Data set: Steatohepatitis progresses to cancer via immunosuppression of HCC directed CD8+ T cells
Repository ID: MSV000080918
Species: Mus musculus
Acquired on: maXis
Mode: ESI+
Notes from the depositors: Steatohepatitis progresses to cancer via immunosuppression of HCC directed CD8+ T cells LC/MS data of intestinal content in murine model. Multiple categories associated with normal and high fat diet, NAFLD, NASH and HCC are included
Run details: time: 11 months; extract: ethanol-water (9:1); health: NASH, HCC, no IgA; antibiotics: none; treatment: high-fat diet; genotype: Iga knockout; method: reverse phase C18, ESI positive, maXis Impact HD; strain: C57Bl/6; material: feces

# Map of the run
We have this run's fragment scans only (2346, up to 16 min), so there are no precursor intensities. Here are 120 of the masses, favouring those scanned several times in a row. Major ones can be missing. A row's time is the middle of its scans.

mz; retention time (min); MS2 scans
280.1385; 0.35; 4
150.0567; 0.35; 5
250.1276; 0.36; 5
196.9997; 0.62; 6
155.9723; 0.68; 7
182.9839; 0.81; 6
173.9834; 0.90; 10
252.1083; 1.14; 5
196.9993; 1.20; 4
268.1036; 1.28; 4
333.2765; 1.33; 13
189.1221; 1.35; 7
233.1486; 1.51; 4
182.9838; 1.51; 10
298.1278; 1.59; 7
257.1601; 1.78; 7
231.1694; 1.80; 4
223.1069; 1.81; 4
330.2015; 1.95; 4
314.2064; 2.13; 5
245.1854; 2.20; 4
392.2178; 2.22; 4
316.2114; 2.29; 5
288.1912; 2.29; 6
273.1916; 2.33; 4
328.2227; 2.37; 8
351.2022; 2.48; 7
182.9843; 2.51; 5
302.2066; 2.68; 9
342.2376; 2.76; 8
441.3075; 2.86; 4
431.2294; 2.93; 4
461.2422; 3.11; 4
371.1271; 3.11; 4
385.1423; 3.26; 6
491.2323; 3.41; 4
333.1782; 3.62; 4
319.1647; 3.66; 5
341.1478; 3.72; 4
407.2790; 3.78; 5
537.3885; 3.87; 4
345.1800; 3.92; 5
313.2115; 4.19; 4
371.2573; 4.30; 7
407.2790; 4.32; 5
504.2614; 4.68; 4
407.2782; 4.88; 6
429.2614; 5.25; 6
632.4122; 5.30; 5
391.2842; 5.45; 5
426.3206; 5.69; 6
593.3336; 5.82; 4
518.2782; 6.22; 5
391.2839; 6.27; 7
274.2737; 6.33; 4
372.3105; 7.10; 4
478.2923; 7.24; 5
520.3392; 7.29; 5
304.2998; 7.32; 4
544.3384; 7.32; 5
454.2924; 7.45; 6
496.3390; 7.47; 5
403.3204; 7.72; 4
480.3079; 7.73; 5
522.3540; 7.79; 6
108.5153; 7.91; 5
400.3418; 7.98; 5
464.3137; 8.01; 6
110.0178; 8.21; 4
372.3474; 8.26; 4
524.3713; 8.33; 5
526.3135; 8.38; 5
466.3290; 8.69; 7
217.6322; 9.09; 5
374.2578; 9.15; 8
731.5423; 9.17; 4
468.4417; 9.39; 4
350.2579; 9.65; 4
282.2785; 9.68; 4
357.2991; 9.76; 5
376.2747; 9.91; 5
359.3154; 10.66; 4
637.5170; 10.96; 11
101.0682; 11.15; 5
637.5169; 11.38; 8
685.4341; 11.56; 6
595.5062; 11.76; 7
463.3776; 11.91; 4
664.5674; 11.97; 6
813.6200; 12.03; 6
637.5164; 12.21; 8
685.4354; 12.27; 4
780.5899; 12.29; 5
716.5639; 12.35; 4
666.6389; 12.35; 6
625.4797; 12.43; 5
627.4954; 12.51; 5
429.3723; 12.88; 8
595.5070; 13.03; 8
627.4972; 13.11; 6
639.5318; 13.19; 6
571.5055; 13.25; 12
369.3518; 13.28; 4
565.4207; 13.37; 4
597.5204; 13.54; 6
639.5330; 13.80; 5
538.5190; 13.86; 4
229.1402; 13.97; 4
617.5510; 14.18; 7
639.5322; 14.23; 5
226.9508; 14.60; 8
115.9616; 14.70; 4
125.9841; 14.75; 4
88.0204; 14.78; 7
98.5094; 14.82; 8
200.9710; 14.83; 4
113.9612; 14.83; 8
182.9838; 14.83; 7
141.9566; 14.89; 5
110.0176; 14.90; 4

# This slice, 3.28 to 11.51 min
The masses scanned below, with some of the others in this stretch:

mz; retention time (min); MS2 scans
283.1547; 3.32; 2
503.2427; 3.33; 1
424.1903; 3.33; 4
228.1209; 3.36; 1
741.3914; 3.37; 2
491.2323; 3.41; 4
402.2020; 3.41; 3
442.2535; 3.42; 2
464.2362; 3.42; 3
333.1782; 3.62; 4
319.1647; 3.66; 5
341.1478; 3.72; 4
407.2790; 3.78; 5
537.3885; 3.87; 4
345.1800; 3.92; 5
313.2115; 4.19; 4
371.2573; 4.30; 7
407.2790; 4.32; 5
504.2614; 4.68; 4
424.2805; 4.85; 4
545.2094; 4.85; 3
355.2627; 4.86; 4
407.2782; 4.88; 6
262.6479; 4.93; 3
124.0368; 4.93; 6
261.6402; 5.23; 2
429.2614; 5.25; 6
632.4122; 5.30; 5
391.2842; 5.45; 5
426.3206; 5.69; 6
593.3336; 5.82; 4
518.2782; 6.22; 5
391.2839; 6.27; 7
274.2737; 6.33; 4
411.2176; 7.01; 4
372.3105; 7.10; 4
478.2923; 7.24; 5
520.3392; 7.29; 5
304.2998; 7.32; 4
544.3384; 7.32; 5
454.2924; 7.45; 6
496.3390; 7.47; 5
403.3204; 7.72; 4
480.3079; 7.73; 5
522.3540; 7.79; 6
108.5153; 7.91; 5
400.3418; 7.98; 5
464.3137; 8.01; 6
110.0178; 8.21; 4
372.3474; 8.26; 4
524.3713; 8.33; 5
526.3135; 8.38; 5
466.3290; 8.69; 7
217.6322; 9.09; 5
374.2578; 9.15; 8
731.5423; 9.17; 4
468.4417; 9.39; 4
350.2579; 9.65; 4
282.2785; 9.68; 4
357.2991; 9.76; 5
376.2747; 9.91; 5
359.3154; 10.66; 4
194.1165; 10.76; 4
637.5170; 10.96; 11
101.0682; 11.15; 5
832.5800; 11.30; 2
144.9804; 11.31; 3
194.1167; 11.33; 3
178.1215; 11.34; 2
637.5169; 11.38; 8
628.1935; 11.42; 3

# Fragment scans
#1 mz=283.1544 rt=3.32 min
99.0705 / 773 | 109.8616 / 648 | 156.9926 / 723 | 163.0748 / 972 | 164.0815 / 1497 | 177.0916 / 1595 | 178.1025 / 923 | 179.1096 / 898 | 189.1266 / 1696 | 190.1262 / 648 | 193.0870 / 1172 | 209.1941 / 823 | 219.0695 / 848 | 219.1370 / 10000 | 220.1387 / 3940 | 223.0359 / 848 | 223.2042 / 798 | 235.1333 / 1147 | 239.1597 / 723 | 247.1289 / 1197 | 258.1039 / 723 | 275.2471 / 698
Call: Ion formula probably C15H23O5+.
Peaks:
235.1333: C14H19O3+ loss of CH4O2
219.1370: C14H19O2+ loss of CH2O2 + H2O
189.1266: C13H17O+ loss of C2H6O4
177.0916: C11H13O2+ loss of C4H10O3
163.0748: C10H11O2+ loss of C5H12O3

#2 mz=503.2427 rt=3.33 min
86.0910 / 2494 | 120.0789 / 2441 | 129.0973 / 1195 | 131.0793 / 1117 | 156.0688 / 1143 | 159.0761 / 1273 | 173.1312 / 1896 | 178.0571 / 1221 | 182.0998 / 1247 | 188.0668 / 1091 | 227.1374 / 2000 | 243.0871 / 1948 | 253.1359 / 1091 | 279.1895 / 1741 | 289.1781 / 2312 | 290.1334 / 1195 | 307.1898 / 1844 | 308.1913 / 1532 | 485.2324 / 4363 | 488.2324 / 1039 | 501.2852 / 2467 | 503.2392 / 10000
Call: Losses from the precursor: H2O to 485.2324. By mass alone: 159.0761 C6H11N2O3+. No confident formula. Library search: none.

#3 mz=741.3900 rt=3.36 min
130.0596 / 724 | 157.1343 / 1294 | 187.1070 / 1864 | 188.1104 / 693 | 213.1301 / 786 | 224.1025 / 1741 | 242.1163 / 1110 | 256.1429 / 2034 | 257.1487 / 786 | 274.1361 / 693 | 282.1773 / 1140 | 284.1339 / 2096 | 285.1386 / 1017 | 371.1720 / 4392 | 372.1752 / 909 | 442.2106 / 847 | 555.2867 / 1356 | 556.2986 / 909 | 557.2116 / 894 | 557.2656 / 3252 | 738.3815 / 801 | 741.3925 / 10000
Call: C36H53N8O9+; most likely C36H52N8O9 as [M+H]+. No structure assigned.
Peaks:
741.3925: precursor
557.2116: C24H29N8O8+ loss of C12H24O
282.1773: C9H24N5O5+
274.1361: C6H20N5O7+
224.1025: C10H14N3O3+
187.1070: C8H15N2O3+
157.1343: C8H17N2O+

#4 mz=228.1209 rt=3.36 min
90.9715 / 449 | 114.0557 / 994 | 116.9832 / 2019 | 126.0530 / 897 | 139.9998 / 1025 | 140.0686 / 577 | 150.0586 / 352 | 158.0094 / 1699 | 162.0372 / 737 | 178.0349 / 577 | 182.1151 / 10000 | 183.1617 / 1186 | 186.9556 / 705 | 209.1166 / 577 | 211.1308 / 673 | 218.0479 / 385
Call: Losses from the precursor: CH2O2 to 182.1151. No confident formula. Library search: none.

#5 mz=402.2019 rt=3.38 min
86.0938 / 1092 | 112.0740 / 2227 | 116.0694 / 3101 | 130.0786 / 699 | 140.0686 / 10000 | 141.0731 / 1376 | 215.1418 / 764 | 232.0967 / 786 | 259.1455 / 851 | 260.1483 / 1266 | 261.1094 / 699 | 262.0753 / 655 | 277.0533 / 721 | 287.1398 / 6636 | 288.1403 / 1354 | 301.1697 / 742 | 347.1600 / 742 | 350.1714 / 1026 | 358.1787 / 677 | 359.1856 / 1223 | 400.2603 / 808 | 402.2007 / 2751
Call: Ion formula probably C21H28N3O5+. This scan alone may not settle the call.

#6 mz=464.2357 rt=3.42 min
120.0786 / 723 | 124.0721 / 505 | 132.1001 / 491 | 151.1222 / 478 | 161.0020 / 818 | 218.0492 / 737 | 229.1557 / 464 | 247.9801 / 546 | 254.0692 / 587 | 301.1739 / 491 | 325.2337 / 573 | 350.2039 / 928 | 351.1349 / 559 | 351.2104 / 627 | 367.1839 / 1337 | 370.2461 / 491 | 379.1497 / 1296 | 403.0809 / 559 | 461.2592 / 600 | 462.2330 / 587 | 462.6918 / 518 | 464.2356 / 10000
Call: Ion formula C21H35N3NaO7+; adduct and structure open. This ion alone may not settle the call.

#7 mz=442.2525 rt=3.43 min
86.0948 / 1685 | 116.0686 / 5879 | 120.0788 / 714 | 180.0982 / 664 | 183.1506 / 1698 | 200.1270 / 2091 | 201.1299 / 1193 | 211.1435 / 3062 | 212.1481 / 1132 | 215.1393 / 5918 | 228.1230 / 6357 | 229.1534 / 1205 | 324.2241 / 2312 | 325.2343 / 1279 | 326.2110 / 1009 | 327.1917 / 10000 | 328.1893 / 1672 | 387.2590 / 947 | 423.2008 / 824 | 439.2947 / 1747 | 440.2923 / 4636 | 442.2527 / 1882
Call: [M+H]+ of C21H35N3O7; a weak lead is COC(=O)CCC(=O)NC(CC(C)C)C(=O)NC(C(=O)N1CCCC1C(=O)O)C(C)C or something close to it.
Peaks:
442.2527: precursor
328.1893: C20H26NO3+
327.1917: C16H27N2O5+ loss of C5H9NO2
229.1534: C11H21N2O3+
228.1230: C11H18NO4+
215.1393: C10H19N2O3+
211.1435: C11H19N2O2+
200.1270: C10H18NO3+
180.0982: C5H14N3O4+
Ranked candidates for C21H35N3O7 [M+H]+:
COC(=O)CCC(=O)NC(CC(C)C)C(=O)NC(C(=O)N1CCCC1C(=O)O)C(C)C, p=11%
CC(C)CC(NC(=O)CCCC(=O)O)C(=O)NC(C(=O)N1CCCC1C(=O)O)C(C)C (in silico), p=3%
none of these, p=86%

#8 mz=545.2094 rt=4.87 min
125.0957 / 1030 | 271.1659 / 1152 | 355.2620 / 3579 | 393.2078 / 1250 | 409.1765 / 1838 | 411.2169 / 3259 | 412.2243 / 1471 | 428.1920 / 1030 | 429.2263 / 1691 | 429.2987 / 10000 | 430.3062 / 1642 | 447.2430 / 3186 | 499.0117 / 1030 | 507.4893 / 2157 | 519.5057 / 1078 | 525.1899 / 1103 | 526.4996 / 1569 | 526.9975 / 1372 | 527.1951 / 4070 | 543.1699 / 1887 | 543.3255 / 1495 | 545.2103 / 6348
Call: No confident formula. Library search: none.

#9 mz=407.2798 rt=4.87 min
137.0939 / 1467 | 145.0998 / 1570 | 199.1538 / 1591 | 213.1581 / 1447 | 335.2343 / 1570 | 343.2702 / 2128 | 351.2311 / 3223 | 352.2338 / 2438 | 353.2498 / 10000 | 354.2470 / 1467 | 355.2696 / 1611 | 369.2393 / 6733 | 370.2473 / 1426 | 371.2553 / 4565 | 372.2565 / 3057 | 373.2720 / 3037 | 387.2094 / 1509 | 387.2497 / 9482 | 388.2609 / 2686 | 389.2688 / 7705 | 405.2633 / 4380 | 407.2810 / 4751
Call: Ion formula C24H39O5+; adduct and structure open. This scan alone may not settle the call.

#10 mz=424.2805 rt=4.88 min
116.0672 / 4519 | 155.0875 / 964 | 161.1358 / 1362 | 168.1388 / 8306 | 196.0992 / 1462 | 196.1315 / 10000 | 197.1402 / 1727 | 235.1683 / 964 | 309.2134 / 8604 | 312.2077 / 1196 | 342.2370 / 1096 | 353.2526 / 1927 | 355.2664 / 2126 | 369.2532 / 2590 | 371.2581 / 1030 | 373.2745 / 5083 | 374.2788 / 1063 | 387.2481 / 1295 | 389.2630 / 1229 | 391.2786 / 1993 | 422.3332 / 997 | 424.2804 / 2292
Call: Ion formula probably C22H38N3O5+. This scan alone may not settle the call.

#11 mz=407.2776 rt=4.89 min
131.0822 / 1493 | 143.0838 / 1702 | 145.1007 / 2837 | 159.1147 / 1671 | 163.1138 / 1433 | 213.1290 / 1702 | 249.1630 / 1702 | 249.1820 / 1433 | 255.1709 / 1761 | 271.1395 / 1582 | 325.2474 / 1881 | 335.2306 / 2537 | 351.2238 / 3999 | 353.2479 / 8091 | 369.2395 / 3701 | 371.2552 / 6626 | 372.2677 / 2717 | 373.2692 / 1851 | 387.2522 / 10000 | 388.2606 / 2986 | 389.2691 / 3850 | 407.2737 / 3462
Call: Ion formula C24H39O5+; adduct and structure open.

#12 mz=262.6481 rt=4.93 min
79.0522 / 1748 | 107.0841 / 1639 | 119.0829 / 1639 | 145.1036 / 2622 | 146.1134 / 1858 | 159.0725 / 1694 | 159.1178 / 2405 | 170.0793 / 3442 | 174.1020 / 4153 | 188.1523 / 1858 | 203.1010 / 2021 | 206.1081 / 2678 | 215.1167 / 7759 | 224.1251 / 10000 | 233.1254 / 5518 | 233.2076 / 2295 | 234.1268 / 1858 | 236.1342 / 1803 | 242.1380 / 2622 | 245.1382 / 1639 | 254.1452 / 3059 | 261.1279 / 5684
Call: No confident formula. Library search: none.

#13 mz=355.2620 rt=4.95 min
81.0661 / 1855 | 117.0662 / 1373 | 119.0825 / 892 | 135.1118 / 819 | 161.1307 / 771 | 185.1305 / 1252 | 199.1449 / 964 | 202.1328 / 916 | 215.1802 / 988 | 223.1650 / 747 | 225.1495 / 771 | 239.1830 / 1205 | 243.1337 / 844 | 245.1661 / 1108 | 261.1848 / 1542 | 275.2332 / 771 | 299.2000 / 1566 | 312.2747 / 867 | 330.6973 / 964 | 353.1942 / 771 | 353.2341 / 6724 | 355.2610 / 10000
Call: Ion formula C24H35O2+; adduct and structure open. This scan alone may not settle the call.

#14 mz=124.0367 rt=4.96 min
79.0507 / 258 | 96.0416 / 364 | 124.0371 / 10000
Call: C4H7NNaO2+; most likely C4H7NO2 as [M+Na]+. No structure assigned. This scan alone may not settle the call.
Peaks:
124.0371: precursor
96.0416: C3H7NNaO+ loss of CO
Ranked candidates for C4H7NO2 [M+Na]+:
Acetoacetamide, CC(=O)CC(N)=O, p=21%
none of these, p=79%

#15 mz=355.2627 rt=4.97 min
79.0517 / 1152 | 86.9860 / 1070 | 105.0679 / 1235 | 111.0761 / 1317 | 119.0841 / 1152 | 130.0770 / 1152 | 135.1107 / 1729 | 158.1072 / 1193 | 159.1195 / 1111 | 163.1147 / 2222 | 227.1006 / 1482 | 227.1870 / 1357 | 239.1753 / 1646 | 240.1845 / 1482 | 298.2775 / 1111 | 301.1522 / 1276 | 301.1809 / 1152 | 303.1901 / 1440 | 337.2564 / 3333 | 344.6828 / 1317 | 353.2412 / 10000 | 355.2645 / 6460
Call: Ion formula C24H35O2+; adduct and structure open. This scan alone may not settle the call. Some main peaks are unassigned, so the spectrum may be mixed.

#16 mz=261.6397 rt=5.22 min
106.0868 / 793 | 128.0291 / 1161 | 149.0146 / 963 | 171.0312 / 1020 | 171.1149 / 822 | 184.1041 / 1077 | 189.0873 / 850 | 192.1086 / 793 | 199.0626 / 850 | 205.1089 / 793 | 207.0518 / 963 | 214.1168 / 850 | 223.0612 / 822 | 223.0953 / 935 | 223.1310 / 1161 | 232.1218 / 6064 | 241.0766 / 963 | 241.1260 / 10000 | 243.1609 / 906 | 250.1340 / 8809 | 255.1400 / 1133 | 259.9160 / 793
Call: No confident formula. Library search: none.

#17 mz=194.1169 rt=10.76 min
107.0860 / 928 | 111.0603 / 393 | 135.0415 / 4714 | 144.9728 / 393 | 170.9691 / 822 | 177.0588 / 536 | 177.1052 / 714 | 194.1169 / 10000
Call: Ion formula probably C11H16NO2+.

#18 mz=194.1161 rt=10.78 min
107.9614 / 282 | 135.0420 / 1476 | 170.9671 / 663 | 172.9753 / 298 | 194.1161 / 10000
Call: Ion formula probably C11H16NO2+. This scan alone may not settle the call.

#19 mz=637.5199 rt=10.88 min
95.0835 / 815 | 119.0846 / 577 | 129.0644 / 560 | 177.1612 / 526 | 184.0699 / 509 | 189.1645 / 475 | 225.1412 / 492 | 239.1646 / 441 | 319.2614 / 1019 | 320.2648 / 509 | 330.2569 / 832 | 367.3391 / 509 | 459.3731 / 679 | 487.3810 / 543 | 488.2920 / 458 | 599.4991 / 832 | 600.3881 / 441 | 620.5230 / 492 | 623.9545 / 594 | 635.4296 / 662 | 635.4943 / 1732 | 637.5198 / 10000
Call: Possibly a dimer of the ion at 319.2614. By mass alone: 119.0846 C9H11+. No confident formula. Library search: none.

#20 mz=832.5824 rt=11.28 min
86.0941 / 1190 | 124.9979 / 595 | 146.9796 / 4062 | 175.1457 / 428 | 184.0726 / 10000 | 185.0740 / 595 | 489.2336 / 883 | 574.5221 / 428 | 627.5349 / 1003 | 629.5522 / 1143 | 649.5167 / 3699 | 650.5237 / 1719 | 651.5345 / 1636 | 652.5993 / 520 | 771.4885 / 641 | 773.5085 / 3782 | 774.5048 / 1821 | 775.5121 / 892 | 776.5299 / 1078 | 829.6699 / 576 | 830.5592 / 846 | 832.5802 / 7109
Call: Ion formula probably C46H84NNaO8P+.
Peaks:
832.5802: precursor
776.5299: C43H78NaO8P+•
774.5048: C42H74NNaO8P+ loss of C4H10
773.5085: C43H75NaO8P+ loss of C3H9N
629.5522: C41H73O4+

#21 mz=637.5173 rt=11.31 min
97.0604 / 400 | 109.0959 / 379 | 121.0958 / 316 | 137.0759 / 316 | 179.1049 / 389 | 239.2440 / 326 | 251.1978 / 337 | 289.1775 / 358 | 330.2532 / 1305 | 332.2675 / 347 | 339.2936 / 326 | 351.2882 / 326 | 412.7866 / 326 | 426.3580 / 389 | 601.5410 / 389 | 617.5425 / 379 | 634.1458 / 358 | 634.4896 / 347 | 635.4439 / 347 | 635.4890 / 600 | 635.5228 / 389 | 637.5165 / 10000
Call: Losses from the precursor: HCl to 601.5410. No confident formula. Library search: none.

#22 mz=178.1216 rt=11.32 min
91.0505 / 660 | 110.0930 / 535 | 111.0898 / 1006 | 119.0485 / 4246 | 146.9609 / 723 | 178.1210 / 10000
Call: Losses from the precursor: C3H9N to 119.0485. Candidate ion formulas, none certain: C11H16NO+, score 0.20. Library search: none.

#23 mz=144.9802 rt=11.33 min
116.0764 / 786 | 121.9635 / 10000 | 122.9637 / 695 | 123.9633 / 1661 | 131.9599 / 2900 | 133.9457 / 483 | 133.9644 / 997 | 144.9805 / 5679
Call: Reads as inorganic or metal-containing ion.

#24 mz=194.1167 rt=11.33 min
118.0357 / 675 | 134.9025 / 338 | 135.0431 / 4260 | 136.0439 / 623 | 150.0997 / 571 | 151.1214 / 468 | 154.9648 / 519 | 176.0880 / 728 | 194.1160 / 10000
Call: Ion formula probably C11H16NO2+.
Peaks:
194.1160: precursor
135.0431: C8H7O2+ loss of C3H9N

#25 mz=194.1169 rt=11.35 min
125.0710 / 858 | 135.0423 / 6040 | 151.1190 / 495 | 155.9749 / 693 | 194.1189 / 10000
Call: Ion formula probably C11H16NO2+.

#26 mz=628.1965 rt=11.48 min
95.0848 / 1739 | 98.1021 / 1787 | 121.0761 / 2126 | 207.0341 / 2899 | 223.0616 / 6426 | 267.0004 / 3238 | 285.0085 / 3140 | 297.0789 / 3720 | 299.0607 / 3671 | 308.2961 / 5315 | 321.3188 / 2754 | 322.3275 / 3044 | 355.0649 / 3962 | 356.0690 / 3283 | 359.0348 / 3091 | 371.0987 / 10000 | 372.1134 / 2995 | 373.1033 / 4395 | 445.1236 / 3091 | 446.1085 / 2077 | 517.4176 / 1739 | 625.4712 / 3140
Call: Reads as siloxane background ion. This scan alone may not settle the call.

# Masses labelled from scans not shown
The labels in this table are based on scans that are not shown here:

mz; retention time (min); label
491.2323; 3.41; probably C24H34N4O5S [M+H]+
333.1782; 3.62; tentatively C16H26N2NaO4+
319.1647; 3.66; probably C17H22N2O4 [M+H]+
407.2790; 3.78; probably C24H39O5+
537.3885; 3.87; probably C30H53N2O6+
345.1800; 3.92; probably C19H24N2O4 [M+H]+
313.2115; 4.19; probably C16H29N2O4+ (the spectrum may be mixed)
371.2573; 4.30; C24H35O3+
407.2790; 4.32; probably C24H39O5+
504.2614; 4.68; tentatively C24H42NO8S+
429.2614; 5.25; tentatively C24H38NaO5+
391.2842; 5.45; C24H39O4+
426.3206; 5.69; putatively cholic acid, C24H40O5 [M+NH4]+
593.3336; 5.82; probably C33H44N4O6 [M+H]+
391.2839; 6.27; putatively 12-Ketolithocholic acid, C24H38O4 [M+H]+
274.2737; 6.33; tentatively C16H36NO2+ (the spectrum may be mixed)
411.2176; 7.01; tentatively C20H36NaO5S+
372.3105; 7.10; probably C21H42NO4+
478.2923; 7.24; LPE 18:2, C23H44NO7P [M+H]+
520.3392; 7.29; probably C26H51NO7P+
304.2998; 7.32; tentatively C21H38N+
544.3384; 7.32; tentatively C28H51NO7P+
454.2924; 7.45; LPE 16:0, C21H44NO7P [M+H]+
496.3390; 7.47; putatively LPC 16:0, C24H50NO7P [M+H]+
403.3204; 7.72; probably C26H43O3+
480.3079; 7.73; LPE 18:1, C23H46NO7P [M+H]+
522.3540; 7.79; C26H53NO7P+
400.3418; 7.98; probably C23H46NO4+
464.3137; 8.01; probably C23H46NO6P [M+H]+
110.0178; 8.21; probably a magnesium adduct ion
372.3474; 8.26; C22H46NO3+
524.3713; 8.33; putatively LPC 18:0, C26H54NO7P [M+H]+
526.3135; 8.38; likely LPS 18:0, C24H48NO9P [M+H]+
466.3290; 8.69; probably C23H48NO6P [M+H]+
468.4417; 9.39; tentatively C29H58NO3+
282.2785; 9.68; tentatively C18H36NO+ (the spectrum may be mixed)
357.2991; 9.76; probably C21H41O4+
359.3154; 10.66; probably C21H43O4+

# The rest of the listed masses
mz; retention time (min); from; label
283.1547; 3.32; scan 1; tentatively C15H23O5+
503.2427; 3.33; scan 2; unlabelled
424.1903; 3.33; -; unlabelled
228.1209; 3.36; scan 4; unlabelled
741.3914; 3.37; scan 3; probably C36H52N8O9 [M+H]+
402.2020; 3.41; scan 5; tentatively C21H28N3O5+
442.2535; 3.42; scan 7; tentatively COC(=O)CCC(=O)NC(CC(C)C)C(=O)NC(C(=O)N1CCCC1C(=O)O)C(C)C or an isomer, C21H35N3O7 [M+H]+
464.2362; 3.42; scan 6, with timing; probably [M+Na]+ of the molecule that gives 442.2535 (C21H35N3O7)
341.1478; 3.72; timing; probably [M+Na]+ of the molecule that gives 319.1647 (C17H22N2O4)
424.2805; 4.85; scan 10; tentatively C22H38N3O5+
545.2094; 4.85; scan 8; unlabelled
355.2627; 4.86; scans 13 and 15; probably C24H35O2+
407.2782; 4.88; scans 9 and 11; probably C24H39O5+
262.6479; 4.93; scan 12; unlabelled
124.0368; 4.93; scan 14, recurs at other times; probably C4H7NO2 [M+Na]+ (perhaps background, or a peak's tail)
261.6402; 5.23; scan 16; unlabelled
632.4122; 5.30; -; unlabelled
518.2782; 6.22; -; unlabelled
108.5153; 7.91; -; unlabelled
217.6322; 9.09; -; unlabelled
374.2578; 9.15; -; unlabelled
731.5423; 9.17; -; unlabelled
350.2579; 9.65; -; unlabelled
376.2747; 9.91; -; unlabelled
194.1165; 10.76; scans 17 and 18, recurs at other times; tentatively C11H16NO2+ (perhaps background, or a peak's tail)
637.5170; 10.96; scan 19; unlabelled
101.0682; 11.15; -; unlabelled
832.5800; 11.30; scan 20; tentatively C46H84NNaO8P+
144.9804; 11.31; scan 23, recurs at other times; probably an inorganic or metal-containing ion (perhaps background, or a peak's tail)
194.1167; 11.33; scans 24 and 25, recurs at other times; tentatively C11H16NO2+ (perhaps background, or a peak's tail)
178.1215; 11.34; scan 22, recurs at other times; unlabelled (perhaps background, or a peak's tail)
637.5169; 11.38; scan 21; unlabelled
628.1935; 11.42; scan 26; probably a siloxane background ion

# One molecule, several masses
- At 3.42 min, 2 masses probably come from one molecule, tentatively COC(=O)CCC(=O)NC(CC(C)C)C(=O)NC(C(=O)N1CCCC1C(=O)O)C(C)C or an isomer (C21H35N3O7): 442.2535 [M+H]+ and 464.2362 [M+Na]+.
- At 3.66 min, 2 masses probably come from one molecule, C17H22N2O4: 319.1647 [M+H]+ and 341.1478 [M+Na]+.